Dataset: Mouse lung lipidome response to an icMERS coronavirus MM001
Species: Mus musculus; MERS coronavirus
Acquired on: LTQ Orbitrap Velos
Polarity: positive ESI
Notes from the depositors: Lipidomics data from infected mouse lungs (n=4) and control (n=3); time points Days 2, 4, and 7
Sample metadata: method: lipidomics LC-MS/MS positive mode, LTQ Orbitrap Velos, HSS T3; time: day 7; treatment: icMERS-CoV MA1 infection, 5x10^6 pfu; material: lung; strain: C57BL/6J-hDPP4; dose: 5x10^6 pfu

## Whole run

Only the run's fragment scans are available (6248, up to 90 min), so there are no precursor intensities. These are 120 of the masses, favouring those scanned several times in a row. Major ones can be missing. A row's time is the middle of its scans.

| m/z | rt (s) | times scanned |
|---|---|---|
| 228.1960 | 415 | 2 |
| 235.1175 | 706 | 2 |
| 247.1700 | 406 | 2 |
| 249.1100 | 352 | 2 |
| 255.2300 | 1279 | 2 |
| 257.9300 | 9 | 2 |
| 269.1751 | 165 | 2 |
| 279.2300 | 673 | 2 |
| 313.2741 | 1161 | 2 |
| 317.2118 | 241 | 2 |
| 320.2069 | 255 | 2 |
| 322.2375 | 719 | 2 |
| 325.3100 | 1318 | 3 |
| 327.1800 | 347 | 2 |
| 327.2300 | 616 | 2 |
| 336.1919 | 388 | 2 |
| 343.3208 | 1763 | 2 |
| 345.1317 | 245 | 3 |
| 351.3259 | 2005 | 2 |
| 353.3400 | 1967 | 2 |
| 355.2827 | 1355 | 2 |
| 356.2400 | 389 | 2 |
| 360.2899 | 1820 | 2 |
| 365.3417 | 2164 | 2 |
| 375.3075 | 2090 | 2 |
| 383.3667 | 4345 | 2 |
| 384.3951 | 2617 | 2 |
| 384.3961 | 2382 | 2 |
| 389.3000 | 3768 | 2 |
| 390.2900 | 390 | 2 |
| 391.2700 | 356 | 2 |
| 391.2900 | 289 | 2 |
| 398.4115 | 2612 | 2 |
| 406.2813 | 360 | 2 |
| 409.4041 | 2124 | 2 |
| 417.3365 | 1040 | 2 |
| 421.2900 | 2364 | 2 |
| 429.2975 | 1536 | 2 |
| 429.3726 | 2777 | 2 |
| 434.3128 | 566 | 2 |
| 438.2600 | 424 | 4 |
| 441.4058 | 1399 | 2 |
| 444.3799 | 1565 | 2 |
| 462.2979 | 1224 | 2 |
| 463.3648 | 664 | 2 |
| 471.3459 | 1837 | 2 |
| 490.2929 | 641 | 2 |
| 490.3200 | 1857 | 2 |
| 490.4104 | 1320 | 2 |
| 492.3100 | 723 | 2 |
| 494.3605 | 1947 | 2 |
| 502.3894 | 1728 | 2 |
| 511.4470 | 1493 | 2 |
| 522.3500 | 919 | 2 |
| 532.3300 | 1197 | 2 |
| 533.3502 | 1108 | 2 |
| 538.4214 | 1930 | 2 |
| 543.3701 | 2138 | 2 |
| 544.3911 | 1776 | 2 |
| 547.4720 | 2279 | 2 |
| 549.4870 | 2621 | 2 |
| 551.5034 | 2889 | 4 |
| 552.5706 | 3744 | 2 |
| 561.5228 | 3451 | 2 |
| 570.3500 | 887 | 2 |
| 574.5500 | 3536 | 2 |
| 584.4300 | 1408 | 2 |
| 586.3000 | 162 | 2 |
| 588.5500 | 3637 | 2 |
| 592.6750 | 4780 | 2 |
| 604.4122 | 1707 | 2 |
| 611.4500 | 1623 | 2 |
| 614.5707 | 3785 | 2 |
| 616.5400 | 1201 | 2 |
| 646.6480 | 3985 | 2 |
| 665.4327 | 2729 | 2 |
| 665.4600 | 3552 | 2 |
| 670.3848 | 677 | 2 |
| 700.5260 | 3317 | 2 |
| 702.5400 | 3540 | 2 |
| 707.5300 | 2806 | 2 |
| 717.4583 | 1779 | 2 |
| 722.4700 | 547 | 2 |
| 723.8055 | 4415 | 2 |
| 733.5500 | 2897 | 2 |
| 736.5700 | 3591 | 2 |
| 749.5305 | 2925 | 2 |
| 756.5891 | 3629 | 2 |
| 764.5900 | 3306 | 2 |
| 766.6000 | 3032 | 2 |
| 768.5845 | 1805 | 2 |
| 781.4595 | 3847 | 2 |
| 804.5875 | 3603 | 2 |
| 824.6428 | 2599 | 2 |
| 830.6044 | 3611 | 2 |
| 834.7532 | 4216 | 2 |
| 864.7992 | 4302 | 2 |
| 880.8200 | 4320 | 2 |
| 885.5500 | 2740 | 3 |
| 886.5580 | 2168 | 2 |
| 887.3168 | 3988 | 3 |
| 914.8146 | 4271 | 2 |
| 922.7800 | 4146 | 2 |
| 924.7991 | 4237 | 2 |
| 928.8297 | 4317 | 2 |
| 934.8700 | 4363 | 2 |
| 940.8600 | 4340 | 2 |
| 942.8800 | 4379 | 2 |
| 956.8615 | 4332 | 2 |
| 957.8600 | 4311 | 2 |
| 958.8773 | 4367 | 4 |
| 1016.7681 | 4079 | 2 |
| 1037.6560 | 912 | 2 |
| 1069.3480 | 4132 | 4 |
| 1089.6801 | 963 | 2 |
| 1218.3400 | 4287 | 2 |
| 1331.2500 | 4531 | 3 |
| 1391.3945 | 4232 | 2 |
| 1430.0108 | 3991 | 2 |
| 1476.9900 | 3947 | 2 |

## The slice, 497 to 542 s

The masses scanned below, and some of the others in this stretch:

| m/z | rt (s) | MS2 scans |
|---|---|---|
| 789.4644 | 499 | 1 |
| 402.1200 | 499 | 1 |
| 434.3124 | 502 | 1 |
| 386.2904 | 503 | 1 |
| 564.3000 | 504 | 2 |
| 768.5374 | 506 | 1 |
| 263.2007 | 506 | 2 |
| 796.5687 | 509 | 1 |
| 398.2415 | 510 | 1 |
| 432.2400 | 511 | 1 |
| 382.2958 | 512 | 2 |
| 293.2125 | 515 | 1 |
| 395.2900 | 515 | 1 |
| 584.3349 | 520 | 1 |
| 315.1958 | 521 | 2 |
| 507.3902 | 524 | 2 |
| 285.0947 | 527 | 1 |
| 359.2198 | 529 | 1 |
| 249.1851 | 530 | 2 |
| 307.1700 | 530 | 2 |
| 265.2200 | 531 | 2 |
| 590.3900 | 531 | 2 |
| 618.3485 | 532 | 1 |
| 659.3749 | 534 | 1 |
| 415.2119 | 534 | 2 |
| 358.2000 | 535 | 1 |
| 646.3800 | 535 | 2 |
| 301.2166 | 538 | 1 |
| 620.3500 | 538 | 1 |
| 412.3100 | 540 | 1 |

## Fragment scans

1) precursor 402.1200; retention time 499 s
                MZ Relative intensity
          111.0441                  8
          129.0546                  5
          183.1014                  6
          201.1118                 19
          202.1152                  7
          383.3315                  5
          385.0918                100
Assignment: Ion C20H20NO8+, likely [M+NH4]+ of C20H16O8; structure open.
Structure candidates for C20H16O8 [M+NH4]+, most likely first: O=C1OCCOC(=O)c2ccc(cc2)C(=O)OCCOC(=O)c2ccc1cc2: 0.44; O=C1OCCOC(=O)c2cccc(c2)C(=O)OCCOC(=O)c2cccc1c2: 0.16; something else: 0.40

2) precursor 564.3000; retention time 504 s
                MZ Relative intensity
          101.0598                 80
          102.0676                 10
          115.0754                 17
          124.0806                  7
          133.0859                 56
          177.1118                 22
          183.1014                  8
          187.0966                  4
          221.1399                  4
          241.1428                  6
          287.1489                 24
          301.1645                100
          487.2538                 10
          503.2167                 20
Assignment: Ion C26H46NO12+, likely [M+NH4]+ of C26H42O12; structure open. Class: Carboxylic acids and derivatives.

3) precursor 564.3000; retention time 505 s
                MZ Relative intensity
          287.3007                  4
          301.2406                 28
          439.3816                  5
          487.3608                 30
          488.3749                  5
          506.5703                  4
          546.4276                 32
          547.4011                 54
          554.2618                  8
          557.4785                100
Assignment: Composition C26H46NO12+; not identified further. This scan alone may not settle the call. Much of the strong signal is not assigned to this ion.

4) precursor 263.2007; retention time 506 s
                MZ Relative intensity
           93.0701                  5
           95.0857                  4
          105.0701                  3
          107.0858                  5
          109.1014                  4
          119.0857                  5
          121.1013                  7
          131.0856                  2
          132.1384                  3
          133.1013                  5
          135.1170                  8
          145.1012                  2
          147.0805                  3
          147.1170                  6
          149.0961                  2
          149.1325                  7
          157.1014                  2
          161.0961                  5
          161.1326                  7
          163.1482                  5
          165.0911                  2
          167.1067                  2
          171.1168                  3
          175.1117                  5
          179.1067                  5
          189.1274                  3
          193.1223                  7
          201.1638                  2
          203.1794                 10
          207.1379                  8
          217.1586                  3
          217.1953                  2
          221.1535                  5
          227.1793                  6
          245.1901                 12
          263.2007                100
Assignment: Composition C17H27O2+; not identified further.

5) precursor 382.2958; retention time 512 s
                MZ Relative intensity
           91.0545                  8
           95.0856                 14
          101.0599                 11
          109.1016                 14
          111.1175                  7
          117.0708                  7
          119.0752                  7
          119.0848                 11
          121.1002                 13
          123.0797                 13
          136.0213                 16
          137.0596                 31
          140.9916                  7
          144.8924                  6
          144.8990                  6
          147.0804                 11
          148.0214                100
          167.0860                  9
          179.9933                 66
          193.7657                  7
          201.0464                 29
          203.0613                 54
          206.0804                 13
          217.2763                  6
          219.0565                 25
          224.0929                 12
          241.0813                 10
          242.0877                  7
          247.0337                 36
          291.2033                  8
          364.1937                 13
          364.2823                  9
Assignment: Tentative composition C22H40NO4+.

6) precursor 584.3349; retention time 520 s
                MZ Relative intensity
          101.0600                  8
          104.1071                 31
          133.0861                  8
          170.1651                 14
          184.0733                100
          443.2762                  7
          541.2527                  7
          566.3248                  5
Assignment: Ion C30H51NO8P+, likely [M+H]+ of C30H50NO8P; structure open. Class: Glycerophospholipids.

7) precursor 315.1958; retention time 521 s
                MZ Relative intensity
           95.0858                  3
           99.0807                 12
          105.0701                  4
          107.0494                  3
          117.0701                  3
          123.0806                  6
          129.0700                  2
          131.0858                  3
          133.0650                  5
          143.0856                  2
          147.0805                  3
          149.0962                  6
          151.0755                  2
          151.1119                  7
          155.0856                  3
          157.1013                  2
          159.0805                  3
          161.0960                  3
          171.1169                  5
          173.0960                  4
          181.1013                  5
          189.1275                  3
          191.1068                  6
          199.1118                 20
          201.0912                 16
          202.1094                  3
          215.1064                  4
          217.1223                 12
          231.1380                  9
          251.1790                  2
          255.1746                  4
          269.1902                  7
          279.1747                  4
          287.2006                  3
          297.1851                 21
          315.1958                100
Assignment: Composition C20H27O3+; not identified further.

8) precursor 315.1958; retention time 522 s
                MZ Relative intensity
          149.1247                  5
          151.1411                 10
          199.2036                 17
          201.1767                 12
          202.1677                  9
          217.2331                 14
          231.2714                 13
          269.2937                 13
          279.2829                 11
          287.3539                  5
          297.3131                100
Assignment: Composition C20H27O3+; not identified further. This scan alone may not settle the call. Much of the strong signal is not assigned to this ion.

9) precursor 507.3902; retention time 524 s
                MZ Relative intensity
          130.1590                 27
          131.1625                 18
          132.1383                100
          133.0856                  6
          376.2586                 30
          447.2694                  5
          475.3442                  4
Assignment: Fragments with one fitting formula: 132.1383 C7H18NO+, 130.1590 C8H20N+.

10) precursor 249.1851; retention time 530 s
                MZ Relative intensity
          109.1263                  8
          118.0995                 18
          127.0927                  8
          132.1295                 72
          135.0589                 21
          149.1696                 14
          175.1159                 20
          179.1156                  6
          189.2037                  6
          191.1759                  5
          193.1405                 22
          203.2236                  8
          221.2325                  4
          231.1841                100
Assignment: Composition C16H25O2+; not identified further. This scan alone may not settle the call. Much of the strong signal is not assigned to this ion.

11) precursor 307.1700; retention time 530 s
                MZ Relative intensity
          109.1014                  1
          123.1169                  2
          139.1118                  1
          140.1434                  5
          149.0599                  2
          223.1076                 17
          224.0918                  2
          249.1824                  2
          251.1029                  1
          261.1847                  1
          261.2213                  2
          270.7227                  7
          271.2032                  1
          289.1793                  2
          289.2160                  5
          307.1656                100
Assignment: Fragments with one fitting formula: 140.1434 C9H18N+, 123.1169 C9H15+.

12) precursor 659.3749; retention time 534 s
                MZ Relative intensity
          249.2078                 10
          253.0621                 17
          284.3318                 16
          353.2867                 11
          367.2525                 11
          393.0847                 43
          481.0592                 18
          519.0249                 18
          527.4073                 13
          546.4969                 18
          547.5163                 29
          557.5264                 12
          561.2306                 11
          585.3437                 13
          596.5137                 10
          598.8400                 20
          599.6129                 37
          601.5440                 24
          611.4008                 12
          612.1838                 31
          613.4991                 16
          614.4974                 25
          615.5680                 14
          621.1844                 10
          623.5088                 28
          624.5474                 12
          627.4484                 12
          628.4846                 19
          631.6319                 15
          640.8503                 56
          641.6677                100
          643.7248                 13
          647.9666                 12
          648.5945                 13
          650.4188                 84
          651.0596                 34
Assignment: Composition C32H55N2O12+; not identified further. Another ion of the same compound would help confirm this. Much of the strong signal is not assigned to this ion.

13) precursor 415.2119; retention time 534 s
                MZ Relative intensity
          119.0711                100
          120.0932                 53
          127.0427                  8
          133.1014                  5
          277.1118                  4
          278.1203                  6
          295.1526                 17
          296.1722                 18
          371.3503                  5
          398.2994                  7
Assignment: Fragments with one fitting formula: 133.1014 C10H13+, 119.0711 C5H11O3+.

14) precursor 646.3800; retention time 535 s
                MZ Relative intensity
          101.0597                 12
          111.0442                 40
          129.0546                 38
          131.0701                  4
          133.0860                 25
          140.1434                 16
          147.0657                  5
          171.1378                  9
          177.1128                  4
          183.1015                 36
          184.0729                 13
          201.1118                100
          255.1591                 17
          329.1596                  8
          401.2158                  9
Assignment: Tentative composition C32H56NO12+.
Structure candidates for C32H52O12 [M+NH4]+, most likely first: O=C1CCCCCCC(=O)OCCCCOC(=O)CCCCC(=O)OCCCCOC(=O)CCCCC(=O)OCCCCO1 (in silico): 0.10; something else: 0.90

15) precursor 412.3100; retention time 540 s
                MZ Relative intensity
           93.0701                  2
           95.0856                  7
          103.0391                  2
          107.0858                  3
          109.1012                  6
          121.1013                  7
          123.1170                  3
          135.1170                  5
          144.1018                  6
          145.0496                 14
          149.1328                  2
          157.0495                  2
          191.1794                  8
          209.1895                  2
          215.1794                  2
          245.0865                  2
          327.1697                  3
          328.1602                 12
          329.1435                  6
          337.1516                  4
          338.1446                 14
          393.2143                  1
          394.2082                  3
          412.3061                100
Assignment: Fragments with one fitting formula: 135.1170 C10H15+, 121.1013 C9H13+, 109.1012 C8H13+, 107.0858 C8H11+, 95.0856 C7H11+.

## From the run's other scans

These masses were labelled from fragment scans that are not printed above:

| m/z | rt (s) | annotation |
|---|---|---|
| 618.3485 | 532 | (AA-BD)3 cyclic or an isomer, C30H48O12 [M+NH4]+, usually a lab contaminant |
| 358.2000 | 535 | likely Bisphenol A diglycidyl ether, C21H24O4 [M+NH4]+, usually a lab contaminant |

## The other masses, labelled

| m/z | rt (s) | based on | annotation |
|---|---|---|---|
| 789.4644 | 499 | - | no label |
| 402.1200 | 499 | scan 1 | probably C20H16O8 [M+NH4]+ |
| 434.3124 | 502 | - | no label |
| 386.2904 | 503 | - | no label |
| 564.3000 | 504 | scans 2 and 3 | probably C26H42O12 [M+NH4]+ |
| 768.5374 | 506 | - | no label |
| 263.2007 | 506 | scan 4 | C17H27O2+ |
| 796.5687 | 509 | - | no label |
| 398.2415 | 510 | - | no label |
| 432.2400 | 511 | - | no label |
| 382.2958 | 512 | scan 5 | tentatively C22H40NO4+ |
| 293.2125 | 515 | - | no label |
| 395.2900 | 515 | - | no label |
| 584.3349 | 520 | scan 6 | probably C30H50NO8P [M+H]+ |
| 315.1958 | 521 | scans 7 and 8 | C20H27O3+ |
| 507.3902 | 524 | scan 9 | no label |
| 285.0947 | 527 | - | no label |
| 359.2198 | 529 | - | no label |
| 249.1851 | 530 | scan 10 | probably C16H25O2+ (the spectrum may be mixed) |
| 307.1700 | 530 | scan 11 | no label |
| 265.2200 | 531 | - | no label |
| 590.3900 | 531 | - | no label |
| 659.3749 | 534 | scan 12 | probably C32H55N2O12+ (the spectrum may be mixed) |
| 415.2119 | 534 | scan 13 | no label |
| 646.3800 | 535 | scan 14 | tentatively C32H56NO12+ |
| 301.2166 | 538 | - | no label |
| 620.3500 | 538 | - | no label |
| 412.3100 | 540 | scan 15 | no label |